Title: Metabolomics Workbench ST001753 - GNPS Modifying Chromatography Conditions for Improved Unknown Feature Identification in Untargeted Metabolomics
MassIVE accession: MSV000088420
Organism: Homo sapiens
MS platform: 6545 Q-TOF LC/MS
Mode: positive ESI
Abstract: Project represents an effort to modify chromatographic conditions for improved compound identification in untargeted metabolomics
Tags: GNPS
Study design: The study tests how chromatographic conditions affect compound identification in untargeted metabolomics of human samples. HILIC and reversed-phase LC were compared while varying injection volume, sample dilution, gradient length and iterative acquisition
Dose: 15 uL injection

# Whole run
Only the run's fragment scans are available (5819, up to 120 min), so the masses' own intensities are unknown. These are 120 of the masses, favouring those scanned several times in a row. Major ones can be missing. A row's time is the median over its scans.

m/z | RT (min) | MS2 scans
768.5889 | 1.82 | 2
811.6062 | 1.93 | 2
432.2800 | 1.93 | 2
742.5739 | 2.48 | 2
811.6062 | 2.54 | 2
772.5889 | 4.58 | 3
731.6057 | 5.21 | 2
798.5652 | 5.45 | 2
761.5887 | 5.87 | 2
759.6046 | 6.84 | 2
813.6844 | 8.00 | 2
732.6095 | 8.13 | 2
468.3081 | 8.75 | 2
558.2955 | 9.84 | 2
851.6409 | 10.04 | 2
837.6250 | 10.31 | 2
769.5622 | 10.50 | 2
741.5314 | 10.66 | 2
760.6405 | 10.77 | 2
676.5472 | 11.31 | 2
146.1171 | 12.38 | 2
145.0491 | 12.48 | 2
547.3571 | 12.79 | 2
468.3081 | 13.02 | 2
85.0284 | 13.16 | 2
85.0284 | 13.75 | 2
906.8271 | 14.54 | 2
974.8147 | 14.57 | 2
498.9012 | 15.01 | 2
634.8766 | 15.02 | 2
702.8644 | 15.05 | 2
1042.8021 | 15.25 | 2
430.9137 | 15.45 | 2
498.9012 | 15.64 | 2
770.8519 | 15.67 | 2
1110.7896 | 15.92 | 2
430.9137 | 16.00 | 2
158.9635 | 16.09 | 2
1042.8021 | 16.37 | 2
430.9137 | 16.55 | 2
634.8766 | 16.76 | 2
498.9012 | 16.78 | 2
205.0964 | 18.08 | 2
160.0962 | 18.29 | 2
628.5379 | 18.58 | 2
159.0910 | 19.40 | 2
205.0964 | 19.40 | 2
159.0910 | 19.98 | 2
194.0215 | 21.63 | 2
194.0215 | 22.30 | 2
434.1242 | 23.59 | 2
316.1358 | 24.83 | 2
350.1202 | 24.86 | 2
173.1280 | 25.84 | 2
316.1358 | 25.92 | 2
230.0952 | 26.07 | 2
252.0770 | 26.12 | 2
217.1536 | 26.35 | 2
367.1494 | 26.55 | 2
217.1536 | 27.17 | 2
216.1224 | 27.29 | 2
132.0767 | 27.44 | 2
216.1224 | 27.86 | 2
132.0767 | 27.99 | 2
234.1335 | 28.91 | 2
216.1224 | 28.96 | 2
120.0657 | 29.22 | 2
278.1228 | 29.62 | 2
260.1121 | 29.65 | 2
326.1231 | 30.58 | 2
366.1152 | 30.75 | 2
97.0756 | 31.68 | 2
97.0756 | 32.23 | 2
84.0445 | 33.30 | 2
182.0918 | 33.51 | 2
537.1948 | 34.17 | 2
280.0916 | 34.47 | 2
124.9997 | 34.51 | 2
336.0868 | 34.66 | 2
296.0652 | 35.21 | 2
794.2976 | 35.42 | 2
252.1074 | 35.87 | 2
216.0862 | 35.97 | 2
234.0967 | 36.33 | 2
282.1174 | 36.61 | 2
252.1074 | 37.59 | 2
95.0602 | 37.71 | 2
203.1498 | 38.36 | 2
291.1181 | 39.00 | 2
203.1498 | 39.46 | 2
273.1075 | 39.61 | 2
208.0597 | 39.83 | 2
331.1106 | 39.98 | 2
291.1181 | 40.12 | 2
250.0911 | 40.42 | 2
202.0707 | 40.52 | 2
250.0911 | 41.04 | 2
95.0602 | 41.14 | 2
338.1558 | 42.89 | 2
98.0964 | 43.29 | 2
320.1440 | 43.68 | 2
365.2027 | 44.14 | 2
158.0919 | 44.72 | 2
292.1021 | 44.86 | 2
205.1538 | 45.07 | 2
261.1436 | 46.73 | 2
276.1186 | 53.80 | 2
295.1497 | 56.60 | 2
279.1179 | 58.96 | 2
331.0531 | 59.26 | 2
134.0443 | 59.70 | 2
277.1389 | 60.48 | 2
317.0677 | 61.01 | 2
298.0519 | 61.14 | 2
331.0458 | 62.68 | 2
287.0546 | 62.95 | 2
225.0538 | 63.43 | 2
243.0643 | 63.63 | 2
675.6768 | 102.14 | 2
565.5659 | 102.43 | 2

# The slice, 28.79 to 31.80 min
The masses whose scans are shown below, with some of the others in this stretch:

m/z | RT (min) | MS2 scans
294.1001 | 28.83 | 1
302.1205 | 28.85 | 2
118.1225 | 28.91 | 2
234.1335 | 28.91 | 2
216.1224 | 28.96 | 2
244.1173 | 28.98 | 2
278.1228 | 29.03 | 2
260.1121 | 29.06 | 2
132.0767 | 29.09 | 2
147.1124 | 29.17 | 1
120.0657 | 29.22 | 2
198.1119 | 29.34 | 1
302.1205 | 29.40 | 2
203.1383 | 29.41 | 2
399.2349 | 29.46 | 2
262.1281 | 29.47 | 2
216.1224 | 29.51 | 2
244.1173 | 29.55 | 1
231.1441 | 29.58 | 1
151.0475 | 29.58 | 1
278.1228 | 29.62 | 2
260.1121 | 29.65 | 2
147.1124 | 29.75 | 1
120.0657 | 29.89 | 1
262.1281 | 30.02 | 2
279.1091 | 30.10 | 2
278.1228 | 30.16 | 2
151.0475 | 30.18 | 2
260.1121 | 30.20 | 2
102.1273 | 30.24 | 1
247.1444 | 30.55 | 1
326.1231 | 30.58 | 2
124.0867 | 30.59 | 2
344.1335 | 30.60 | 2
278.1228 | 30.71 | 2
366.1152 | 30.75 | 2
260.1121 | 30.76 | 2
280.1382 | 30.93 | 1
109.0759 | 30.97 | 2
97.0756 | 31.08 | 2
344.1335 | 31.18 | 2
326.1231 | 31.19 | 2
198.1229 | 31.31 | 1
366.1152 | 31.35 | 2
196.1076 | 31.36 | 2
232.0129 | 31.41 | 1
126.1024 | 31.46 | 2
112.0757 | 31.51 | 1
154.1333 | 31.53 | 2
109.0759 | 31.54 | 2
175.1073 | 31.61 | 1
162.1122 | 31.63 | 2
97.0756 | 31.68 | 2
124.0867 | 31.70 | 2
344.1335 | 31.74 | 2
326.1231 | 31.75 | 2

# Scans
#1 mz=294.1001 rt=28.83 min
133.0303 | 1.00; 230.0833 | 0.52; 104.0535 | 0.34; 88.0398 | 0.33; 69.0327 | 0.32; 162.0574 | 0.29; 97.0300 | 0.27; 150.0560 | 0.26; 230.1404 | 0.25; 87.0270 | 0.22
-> Likely formula C11H19NO6S ([M+H]+, ion C11H20NO6S+).

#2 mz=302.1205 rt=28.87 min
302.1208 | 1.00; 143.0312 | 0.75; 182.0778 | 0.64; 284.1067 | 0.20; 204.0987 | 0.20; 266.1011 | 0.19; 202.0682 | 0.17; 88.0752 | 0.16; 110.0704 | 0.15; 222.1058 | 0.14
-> Likely formula C11H21NO7 ([M+Na]+, ion C11H21NNaO7+). (p = 0.96).
Candidates for C11H21NO7 [M+Na]+, with the chance of each: CC(C)C(NC(C=O)C(O)C(O)C(O)CO)C(=O)O 0.13; N-(1-deoxy-fructopyranos-1-yl)-valine betaine, CC(C)C(NCC1(O)OCC(O)C(O)C1O)C(=O)O 0.05; something else 0.82
Peaks: 88.0752 C4H10NO+; 143.0312 C4H8NaO4+; 182.0778 C7H13NNaO3+; 202.0682 C6H13NNaO5+; 302.1208 C11H21NNaO7+ precursor

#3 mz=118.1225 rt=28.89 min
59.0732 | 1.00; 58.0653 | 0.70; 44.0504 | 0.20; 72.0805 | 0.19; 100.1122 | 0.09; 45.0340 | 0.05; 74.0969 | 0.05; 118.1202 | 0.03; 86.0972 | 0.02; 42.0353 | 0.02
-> Likely N,N-Diethylethanolamine, CCN(CC)CCO (C6H15NO, [M+H]+). (p = 0.80). Likely class: Organonitrogen compounds.
Candidates for C6H15NO [M+H]+, with the chance of each: N,N-Diethylethanolamine, CCN(CC)CCO 0.80; something else 0.20
Peaks: 44.0504 C2H6N+; 45.0340 C2H5O+; 58.0653 C3H8N+; 72.0805 C4H10N+; 74.0969 C4H12N+; 100.1122 C6H14N+

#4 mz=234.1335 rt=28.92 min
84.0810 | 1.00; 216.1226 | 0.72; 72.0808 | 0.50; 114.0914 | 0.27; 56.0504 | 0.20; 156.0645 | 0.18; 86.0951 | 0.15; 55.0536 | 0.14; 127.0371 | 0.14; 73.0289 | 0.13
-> The ion is C10H20NO5+. (p = 0.99).
Peaks: 55.0536 C4H7+; 56.0504 C3H6N+; 72.0808 C4H10N+; 73.0289 C3H5O2+; 84.0810 C5H10N+; 114.0914 C6H12NO+; 156.0645 C7H10NO3+; 216.1226 C10H18NO4+

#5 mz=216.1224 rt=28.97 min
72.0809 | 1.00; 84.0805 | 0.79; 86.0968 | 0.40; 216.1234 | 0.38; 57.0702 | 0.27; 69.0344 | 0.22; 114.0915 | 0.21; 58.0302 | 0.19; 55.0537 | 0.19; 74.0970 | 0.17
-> Likely formula C10H17NO4 ([M+H]+, ion C10H18NO4+). (p = 0.82).
Peaks: 55.0537 C4H7+; 57.0702 C4H9+; 69.0344 C4H5O+; 72.0809 C4H10N+; 74.0970 C4H12N+; 84.0805 C5H10N+; 86.0968 C5H12N+; 114.0915 C6H12NO+; 216.1234 C10H18NO4+ precursor

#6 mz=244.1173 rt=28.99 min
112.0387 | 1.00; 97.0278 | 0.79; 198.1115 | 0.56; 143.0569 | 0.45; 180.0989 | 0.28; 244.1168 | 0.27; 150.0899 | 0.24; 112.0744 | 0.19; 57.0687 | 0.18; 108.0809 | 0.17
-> The ion is C11H18NO5+. (p = 0.98). Likely class: Carboxylic acids and derivatives.
Peaks: 57.0687 C4H9+; 97.0278 C5H5O2+; 108.0809 C7H10N+; 112.0387 C5H6NO2+; 198.1115 C10H16NO3+; 244.1168 C11H18NO5+ precursor

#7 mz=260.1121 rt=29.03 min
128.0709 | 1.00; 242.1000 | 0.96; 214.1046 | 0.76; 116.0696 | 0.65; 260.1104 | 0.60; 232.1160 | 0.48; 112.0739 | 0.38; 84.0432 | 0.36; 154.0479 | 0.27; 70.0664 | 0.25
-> Precursor loses C5H8O4 to 128.0709. Small ions: 116.0696 C5H10NO2+.

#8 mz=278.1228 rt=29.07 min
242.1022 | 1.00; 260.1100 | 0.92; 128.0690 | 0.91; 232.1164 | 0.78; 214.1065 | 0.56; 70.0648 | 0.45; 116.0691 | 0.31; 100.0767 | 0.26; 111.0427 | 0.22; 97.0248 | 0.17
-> Ion formula probably C11H20NO7+. This ion alone may not settle the call. (p = 0.86).
Peaks: 70.0648 C4H8N+; 100.0767 C5H10NO+; 214.1065 C10H16NO4+; 232.1164 C10H18NO5+; 242.1022 C11H16NO5+

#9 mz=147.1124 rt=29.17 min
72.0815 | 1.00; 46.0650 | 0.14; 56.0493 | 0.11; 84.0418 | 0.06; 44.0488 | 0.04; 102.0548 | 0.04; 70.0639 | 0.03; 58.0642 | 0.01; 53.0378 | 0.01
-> The ion is C6H15N2O2+. (p = 1.00). Likely class: Carboxylic acids and derivatives.
Peaks: 46.0650 C2H8N+; 56.0493 C3H6N+; 72.0815 C4H10N+

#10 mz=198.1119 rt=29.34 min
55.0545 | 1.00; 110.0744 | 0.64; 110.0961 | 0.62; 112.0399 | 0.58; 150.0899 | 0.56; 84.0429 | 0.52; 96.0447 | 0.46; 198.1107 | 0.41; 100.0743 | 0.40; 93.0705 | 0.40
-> Ion formula probably C10H16NO3+. May be an in-source fragment.

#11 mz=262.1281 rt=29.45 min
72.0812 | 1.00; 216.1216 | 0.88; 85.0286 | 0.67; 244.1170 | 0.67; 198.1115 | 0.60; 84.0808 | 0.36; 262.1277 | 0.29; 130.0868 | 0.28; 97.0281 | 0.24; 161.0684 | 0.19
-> Lipid: CAR 4:1;O2 (C11H19NO6, [M+H]+). Only the carbons, unsaturation and extra oxygens of the chain are known.
Peaks: 72.0812 C4H10N+; 84.0808 C5H10N+; 85.0286 C4H5O2+; 97.0281 C5H5O2+; 130.0868 C6H12NO2+; 198.1115 C10H16NO3+; 216.1216 C10H18NO4+; 244.1170 C11H18NO5+; 262.1277 C11H20NO6+ precursor

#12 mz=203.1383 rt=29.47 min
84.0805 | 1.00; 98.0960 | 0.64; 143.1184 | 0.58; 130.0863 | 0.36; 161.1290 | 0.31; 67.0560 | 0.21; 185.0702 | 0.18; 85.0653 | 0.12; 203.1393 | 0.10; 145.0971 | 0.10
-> Level 3: related to the [M+H]+ ion of a known compound, CCCNCCCCC(NC(C)=O)C(=O)O, with -C2H4 (-28.0313 Da). Likely C9H18N2O3, observed as [M+H]+. The formula is firmer than the structure.
Peaks: 84.0805 C5H10N+; 85.0653 C5H9O+; 98.0960 C6H12N+; 130.0863 C6H12NO2+; 143.1184 C7H15N2O+; 161.1290 C7H17N2O2+; 203.1393 C9H19N2O3+ precursor

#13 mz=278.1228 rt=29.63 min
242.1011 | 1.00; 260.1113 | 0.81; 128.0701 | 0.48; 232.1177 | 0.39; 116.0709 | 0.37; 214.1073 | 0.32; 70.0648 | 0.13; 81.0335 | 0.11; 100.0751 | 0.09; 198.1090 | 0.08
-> Likely formula C11H19NO7 ([M+H]+, ion C11H20NO7+). (p = 0.98). Likely class: Carboxylic acids and derivatives.
Candidates for C11H19NO7 [M+H]+, with the chance of each: O=C(O)C1CCCN1CC1(O)OCC(O)C(O)C1O 0.09; N-(1-Deoxy-1-fructosyl)proline, O=C(O)C1CCCN1CC1(O)OC(CO)C(O)C1O 0.07; O=C(O)C1CCCN1C1C(O)OC(CO)C(O)C1O 0.04; O=CC(O)C(O)C(O)C(O)CN1CCCC1C(=O)O (in silico) 0.03; something else 0.77
Peaks: 70.0648 C4H8N+; 81.0335 C5H5O+; 100.0751 C5H10NO+; 116.0709 C5H10NO2+; 128.0701 C6H10NO2+; 214.1073 C10H16NO4+; 232.1177 C10H18NO5+; 242.1011 C11H16NO5+; 260.1113 C11H18NO6+

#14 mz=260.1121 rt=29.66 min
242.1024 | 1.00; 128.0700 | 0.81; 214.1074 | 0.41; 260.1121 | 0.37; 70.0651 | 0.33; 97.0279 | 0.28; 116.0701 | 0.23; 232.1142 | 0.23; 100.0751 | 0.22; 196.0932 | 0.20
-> Appears at about the same time as scan 13, and the two masses fit one molecule, C11H19NO7, as [M+H]+ there and [M+H-H2O]+ here. The ion is then C11H18NO6+.
Peaks: 70.0651 C4H8N+; 97.0279 C5H5O2+; 100.0751 C5H10NO+; 116.0701 C5H10NO2+; 128.0700 C6H10NO2+; 214.1074 C10H16NO4+; 242.1024 C11H16NO5+; 260.1121 C11H18NO6+ precursor

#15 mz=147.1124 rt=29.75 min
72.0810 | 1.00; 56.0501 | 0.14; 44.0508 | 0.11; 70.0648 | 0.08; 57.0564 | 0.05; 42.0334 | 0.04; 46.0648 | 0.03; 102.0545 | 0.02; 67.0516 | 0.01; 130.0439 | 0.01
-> The ion is C6H15N2O2+. (p = 1.00). Likely class: Carboxylic acids and derivatives.
Peaks: 56.0501 C3H6N+; 70.0648 C4H8N+; 72.0810 C4H10N+

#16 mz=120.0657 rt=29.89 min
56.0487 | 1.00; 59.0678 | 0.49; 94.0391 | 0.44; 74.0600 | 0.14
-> Likely formula C4H9NO3 ([M+H]+, ion C4H10NO3+). (p = 0.97). Likely class: Carboxylic acids and derivatives.
Candidates for C4H9NO3 [M+H]+, with the chance of each: threonine, CC(O)C(N)C(=O)O 0.41; N-Methylserine, CNC(CO)C(=O)O 0.06; something else 0.53
Peaks: 56.0487 C3H6N+; 74.0600 C3H8NO+

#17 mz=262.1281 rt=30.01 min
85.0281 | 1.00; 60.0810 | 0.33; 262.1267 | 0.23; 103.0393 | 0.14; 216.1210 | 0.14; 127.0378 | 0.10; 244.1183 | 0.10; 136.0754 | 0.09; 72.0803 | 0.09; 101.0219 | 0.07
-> [M+H]+ of CAR 4:1;O2, C11H19NO6 (rule-based lipid annotation). The places of the oxygens and of any double bond are not determined.
Peaks: 60.0810 C3H10N+; 72.0803 C4H10N+; 85.0281 C4H5O2+; 103.0393 C4H7O3+; 127.0378 C6H7O3+; 136.0754 C8H10NO+; 244.1183 C11H18NO5+; 262.1267 C11H20NO6+ precursor

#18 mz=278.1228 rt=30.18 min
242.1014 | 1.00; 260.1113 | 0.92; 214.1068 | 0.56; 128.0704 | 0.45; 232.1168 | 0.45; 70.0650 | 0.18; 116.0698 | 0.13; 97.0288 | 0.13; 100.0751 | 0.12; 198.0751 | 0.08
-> Likely formula C11H19NO7 ([M+H]+, ion C11H20NO7+). (p = 0.95).
Candidates for C11H19NO7 [M+H]+, with the chance of each: O=C(CN1CCCC1C(=O)O)C(O)C(O)C(O)CO 0.25; O=C(O)C1CCCN1CC1(O)OCC(O)C(O)C1O 0.12; N-(1-Deoxy-1-fructosyl)proline, O=C(O)C1CCCN1CC1(O)OC(CO)C(O)C1O 0.07; O=C(O)C1CCCN1C1C(O)OC(CO)C(O)C1O 0.05; something else 0.51
Peaks: 70.0650 C4H8N+; 97.0288 C5H5O2+; 100.0751 C5H10NO+; 116.0698 C5H10NO2+; 128.0704 C6H10NO2+; 198.0751 C9H12NO4+; 214.1068 C10H16NO4+; 232.1168 C10H18NO5+; 242.1014 C11H16NO5+; 260.1113 C11H18NO6+

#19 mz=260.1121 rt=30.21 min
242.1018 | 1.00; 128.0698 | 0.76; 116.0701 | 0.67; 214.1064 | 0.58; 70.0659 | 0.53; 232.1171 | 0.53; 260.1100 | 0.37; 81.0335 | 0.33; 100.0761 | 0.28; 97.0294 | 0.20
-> Comes out with scan 18, and together they fit one molecule, C11H19NO7, as [M+H]+ there and [M+H-H2O]+ here. So this ion is probably C11H18NO6+.
Peaks: 70.0659 C4H8N+; 81.0335 C5H5O+; 97.0294 C5H5O2+; 100.0761 C5H10NO+; 116.0701 C5H10NO2+; 128.0698 C6H10NO2+; 214.1064 C10H16NO4+; 232.1171 C10H18NO5+; 242.1018 C11H16NO5+; 260.1100 C11H18NO6+ precursor

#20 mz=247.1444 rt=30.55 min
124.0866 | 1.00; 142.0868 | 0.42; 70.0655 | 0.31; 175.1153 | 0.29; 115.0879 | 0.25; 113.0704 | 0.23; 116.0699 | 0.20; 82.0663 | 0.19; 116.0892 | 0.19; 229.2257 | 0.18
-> Ion formula probably C14H19N2O2+. This spectrum alone may not be enough to confirm it.

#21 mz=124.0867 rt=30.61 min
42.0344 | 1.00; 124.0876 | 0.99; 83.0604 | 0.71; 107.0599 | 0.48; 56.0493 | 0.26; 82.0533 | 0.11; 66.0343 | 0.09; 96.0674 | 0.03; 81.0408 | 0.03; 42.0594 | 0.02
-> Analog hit: 2,3,5-Trimethylpyrazine | Cc1cnc(C)c(C)n1 | [M+H]+ | delta +0.9952 | +N -CH. Formula C6H9N3, [M+H]+. Treat the relationship as a lead only.
Peaks: 42.0344 C2H4N+; 56.0493 C3H6N+; 66.0343 C4H4N+; 83.0604 C4H7N2+; 107.0599 C6H7N2+; 124.0876 C6H10N3+ precursor

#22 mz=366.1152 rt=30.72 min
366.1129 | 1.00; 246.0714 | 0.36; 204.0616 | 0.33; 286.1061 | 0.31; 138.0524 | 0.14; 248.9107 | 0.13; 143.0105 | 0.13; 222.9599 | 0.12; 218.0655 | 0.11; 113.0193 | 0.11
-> Ion formula probably C15H21NNaO8+. A better scan would help confirm this. (p = 0.75).
Peaks: 138.0524 C5H9NNaO2+; 143.0105 C7H4NaO2+; 204.0616 C9H11NNaO3+; 218.0655 C8H12NO6+; 286.1061 C14H17NNaO4+; 366.1129 C15H21NNaO8+ precursor

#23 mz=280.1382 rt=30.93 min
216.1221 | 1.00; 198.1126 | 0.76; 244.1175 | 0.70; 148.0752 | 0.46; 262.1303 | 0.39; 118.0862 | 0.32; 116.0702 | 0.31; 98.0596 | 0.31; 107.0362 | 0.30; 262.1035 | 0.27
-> Ion formula probably C11H22NO7+. (p = 0.57).
Candidates for C11H21NO7 [M+H]+, with the chance of each: CC(C)C(NCC(=O)C(O)C(O)C(O)CO)C(=O)O 0.21; N-(1-Deoxy-1-fructosyl)valine, CC(C)C(NCC1(O)OC(CO)C(O)C1O)C(=O)O 0.09; N-(1-deoxy-fructopyranos-1-yl)-valine betaine, CC(C)C(NCC1(O)OCC(O)C(O)C1O)C(=O)O 0.06; something else 0.64
Peaks: 98.0596 C5H8NO+; 107.0362 C6H5NO+•; 116.0702 C5H10NO2+; 118.0862 C5H12NO2+; 148.0752 C9H10NO+; 198.1126 C10H16NO3+; 216.1221 C10H18NO4+; 244.1175 C11H18NO5+

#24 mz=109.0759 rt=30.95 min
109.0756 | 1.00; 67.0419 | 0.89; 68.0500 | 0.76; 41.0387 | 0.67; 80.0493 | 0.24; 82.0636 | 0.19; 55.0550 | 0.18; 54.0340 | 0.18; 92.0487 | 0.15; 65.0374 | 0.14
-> The ion is C6H9N2+. (p = 1.00).
Peaks: 41.0387 C3H5+; 54.0340 C3H4N+; 55.0550 C4H7+; 65.0374 C5H5+; 68.0500 C4H6N+; 80.0493 C5H6N+; 92.0487 C6H6N+; 109.0756 C6H9N2+ precursor

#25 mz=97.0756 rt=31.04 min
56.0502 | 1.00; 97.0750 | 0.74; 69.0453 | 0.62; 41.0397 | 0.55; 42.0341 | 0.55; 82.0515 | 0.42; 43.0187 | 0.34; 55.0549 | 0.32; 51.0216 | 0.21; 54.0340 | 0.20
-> The ion is C5H9N2+. (p = 1.00).
Peaks: 41.0397 C3H5+; 42.0341 C2H4N+; 54.0340 C3H4N+; 55.0549 C4H7+; 56.0502 C3H6N+; 69.0453 C3H5N2+; 97.0750 C5H9N2+ precursor

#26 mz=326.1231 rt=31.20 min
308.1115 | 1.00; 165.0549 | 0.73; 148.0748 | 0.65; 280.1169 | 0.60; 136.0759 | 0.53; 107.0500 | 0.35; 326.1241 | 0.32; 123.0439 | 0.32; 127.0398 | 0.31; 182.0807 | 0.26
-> The ion is C15H20NO7+. (p = 1.00). Likely class: Carboxylic acids and derivatives.
Peaks: 107.0500 C7H7O+; 123.0439 C7H7O2+; 127.0398 C6H7O3+; 136.0759 C8H10NO+; 148.0748 C9H10NO+; 165.0549 C9H9O3+; 182.0807 C9H12NO3+; 280.1169 C14H18NO5+; 308.1115 C15H18NO6+; 326.1241 C15H20NO7+ precursor

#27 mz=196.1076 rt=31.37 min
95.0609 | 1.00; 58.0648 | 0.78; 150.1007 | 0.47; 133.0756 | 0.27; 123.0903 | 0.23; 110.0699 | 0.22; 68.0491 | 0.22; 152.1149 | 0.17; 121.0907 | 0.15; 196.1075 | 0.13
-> Likely formula C9H13N3O2 ([M+H]+, ion C9H14N3O2+). (p = 0.91).
Peaks: 58.0648 C3H8N+; 68.0491 C4H6N+; 95.0609 C5H7N2+; 133.0756 C8H9N2+; 196.1075 C9H14N3O2+ precursor

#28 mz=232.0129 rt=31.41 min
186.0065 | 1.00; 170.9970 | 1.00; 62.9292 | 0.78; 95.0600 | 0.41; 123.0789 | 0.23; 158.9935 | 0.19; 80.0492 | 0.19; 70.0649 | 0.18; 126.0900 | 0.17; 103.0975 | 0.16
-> Precursor loses CH2O2 to 186.0065. Small ions: 95.0600 C5H7N2+, 80.0492 C5H6N+.

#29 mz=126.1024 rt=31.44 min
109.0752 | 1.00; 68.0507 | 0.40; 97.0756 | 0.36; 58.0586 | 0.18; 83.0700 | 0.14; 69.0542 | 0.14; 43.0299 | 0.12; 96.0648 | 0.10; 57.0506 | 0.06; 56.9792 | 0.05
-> Ion formula probably C6H12N3+. This ion alone may not settle the call. (p = 0.85).
Peaks: 97.0756 C5H9N2+; 109.0752 C6H9N2+

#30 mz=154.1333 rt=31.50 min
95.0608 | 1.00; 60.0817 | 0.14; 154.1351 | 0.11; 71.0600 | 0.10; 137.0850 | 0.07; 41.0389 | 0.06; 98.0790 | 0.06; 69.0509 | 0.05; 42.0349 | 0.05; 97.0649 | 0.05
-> The ion is C8H16N3+. (p = 1.00).
Candidates for C8H16N3 [M]+, with the chance of each: 2-(1H-imidazol-5-yl)ethyl-trimethylazanium, C[N+](C)(C)CCc1cnc[nH]1 0.48; something else 0.52
Peaks: 41.0389 C3H5+; 42.0349 C2H4N+; 60.0817 C3H10N+; 71.0600 C3H7N2+; 95.0608 C5H7N2+; 154.1351 C8H16N3+ precursor

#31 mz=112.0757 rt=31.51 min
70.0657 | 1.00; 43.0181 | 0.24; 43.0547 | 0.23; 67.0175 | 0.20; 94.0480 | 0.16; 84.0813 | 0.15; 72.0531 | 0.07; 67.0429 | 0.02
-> Likely formula C6H9NO ([M+H]+, ion C6H10NO+). (p = 0.73).
Candidates for C6H9NO [M+H]+, with the chance of each: Cc1nc(C)c(C)o1 0.15; something else 0.85
Peaks: 43.0181 C2H3O+; 43.0547 C3H7+; 67.0175 C4H3O+; 70.0657 C4H8N+; 84.0813 C5H10N+

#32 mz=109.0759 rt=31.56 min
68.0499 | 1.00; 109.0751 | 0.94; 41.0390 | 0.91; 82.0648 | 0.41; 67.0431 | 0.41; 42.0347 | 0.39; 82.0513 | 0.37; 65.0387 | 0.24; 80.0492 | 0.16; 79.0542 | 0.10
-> The ion is C6H9N2+. (p = 1.00).
Peaks: 41.0390 C3H5+; 42.0347 C2H4N+; 65.0387 C5H5+; 68.0499 C4H6N+; 80.0492 C5H6N+; 82.0648 C5H8N+; 109.0751 C6H9N2+ precursor

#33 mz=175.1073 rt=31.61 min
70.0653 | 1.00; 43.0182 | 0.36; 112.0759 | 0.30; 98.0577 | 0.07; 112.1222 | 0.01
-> The ion is C7H15N2O3+. (p = 1.00).
Peaks: 43.0182 C2H3O+; 70.0653 C4H8N+; 112.0759 C6H10NO+

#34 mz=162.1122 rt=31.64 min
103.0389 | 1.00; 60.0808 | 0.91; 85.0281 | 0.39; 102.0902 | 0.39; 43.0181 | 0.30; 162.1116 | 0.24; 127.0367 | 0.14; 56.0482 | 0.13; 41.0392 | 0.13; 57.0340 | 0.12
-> The ion is C7H16NO3+. (p = 1.00).
Peaks: 41.0392 C3H5+; 43.0181 C2H3O+; 57.0340 C3H5O+; 60.0808 C3H10N+; 85.0281 C4H5O2+; 102.0902 C5H12NO+; 103.0389 C4H7O3+; 162.1116 C7H16NO3+ precursor

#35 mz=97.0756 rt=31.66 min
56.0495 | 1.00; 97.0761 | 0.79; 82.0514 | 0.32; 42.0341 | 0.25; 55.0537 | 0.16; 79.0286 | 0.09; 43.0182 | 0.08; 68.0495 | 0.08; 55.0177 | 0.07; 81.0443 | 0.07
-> The ion is C5H9N2+. (p = 1.00).
Peaks: 42.0341 C2H4N+; 55.0537 C4H7+; 56.0495 C3H6N+; 68.0495 C4H6N+; 81.0443 C4H5N2+; 97.0761 C5H9N2+ precursor

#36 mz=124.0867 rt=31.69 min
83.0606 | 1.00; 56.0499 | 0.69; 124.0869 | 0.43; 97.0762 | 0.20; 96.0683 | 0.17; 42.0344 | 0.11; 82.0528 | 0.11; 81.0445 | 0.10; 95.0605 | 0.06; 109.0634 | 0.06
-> The ion is C6H10N3+. (p = 1.00).
Peaks: 42.0344 C2H4N+; 56.0499 C3H6N+; 81.0445 C4H5N2+; 83.0606 C4H7N2+; 95.0605 C5H7N2+; 97.0762 C5H9N2+; 124.0869 C6H10N3+ precursor

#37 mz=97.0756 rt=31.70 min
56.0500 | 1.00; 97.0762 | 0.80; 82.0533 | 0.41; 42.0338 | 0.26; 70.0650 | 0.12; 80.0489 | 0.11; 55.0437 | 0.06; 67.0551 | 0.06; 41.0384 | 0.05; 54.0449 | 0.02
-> The ion is C5H9N2+. (p = 1.00).
Peaks: 41.0384 C3H5+; 42.0338 C2H4N+; 56.0500 C3H6N+; 70.0650 C4H8N+; 80.0489 C5H6N+; 97.0762 C5H9N2+ precursor

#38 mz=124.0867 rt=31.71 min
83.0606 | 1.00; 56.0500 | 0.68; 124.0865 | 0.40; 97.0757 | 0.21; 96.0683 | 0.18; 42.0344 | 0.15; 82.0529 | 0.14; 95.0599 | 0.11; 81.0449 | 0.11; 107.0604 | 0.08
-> The ion is C6H10N3+. (p = 1.00).
Peaks: 42.0344 C2H4N+; 56.0500 C3H6N+; 81.0449 C4H5N2+; 83.0606 C4H7N2+; 95.0599 C5H7N2+; 97.0757 C5H9N2+; 107.0604 C6H7N2+; 124.0865 C6H10N3+ precursor

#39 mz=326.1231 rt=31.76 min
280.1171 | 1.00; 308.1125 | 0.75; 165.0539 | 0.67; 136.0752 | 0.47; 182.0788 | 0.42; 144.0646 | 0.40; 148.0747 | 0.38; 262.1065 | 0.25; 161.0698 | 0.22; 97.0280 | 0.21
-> The ion is C15H20NO7+. (p = 1.00).
Peaks: 97.0280 C5H5O2+; 136.0752 C8H10NO+; 144.0646 C6H10NO3+; 148.0747 C9H10NO+; 165.0539 C9H9O3+; 262.1065 C14H16NO4+; 280.1171 C14H18NO5+; 308.1125 C15H18NO6+

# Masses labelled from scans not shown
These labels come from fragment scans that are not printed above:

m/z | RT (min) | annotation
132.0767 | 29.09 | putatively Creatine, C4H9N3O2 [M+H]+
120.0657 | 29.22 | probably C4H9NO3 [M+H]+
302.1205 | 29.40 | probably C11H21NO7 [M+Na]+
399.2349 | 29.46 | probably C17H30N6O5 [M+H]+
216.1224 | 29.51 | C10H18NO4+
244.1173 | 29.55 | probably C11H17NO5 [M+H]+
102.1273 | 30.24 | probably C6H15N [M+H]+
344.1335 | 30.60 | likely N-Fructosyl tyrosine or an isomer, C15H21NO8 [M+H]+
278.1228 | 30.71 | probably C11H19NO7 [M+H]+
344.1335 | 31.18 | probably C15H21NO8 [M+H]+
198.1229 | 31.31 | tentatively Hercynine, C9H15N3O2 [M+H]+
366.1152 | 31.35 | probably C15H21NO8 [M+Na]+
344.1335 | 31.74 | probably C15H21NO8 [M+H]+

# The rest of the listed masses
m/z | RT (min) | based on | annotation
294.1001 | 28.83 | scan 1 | probably C11H19NO6S [M+H]+
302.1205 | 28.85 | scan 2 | probably C11H21NO7 [M+Na]+
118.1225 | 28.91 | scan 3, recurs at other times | likely N,N-Diethylethanolamine, C6H15NO [M+H]+, usually a lab contaminant (perhaps background, or a peak's tail)
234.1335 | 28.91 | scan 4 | C10H20NO5+
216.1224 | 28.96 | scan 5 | probably C10H17NO4 [M+H]+
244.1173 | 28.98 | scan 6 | C11H18NO5+
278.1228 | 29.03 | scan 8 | tentatively C11H20NO7+
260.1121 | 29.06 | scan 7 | unknown
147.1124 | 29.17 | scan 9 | C6H15N2O2+
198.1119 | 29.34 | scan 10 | tentatively C10H16NO3+
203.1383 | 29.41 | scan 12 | probably C9H18N2O3 [M+H]+
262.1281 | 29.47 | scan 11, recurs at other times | CAR 4:1;O2, C11H19NO6 [M+H]+ (perhaps background, or a peak's tail)
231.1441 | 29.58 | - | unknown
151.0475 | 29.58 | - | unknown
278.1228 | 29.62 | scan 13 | probably C11H19NO7 [M+H]+
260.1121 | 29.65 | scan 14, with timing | probably [M+H-H2O]+ of the molecule that gives 278.1228 (C11H19NO7)
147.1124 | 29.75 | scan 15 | C6H15N2O2+
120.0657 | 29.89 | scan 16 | probably C4H9NO3 [M+H]+
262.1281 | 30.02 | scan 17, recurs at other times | CAR 4:1;O2, C11H19NO6 [M+H]+ (perhaps background, or a peak's tail)
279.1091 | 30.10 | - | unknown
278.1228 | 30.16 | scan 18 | probably C11H19NO7 [M+H]+
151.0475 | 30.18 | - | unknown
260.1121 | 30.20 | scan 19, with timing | probably [M+H-H2O]+ of the molecule that gives 278.1228 (C11H19NO7)
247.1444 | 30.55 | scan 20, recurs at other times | tentatively C14H19N2O2+ (perhaps background, or a peak's tail)
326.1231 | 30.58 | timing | probably [M+H-H2O]+ of the molecule that gives 344.1335 (likely N-Fructosyl tyrosine or an isomer)
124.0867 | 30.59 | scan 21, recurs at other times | probably C6H9N3 [M+H]+ (perhaps background, or a peak's tail)
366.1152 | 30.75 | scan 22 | tentatively C15H21NNaO8+
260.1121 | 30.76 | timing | probably [M+H-H2O]+ of the molecule that gives 278.1228 (C11H19NO7)
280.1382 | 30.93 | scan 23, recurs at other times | tentatively C11H22NO7+ (perhaps background, or a peak's tail)
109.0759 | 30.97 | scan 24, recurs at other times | C6H9N2+ (perhaps background, or a peak's tail)
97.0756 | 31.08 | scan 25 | C5H9N2+
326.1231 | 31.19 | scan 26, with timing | probably [M+H-H2O]+ of the molecule that gives 344.1335 (C15H21NO8)
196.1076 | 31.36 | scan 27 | probably C9H13N3O2 [M+H]+
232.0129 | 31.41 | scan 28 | unknown
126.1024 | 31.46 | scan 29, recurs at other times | tentatively C6H12N3+ (perhaps background, or a peak's tail)
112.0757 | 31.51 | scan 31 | probably C6H9NO [M+H]+
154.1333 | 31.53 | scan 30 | C8H16N3+
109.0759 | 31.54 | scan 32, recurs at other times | C6H9N2+ (perhaps background, or a peak's tail)
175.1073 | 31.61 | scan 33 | C7H15N2O3+
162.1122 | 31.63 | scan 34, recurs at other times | C7H16NO3+ (perhaps background, or a peak's tail)
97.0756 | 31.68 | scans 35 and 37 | C5H9N2+
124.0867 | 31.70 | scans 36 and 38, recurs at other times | C6H10N3+ (perhaps background, or a peak's tail)
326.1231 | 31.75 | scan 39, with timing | probably [M+H-H2O]+ of the molecule that gives 344.1335 (C15H21NO8)

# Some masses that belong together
- At 29.62 min, 2 masses probably come from one molecule, C11H19NO7: 278.1228 [M+H]+ and 260.1121 [M+H-H2O]+.
- At 30.16 min, 2 masses probably come from one molecule, C11H19NO7: 278.1228 [M+H]+ and 260.1121 [M+H-H2O]+.
- At 30.60 min, 2 masses probably come from one molecule, likely N-Fructosyl tyrosine or an isomer (C15H21NO8): 344.1335 [M+H]+ and 326.1231 [M+H-H2O]+.
- At 30.71 min, 2 masses probably come from one molecule, C11H19NO7: 278.1228 [M+H]+ and 260.1121 [M+H-H2O]+.
- At 31.18 min, 2 masses probably come from one molecule, C15H21NO8: 344.1335 [M+H]+ and 326.1231 [M+H-H2O]+.
- At 31.74 min, 2 masses probably come from one molecule, C15H21NO8: 344.1335 [M+H]+ and 326.1231 [M+H-H2O]+.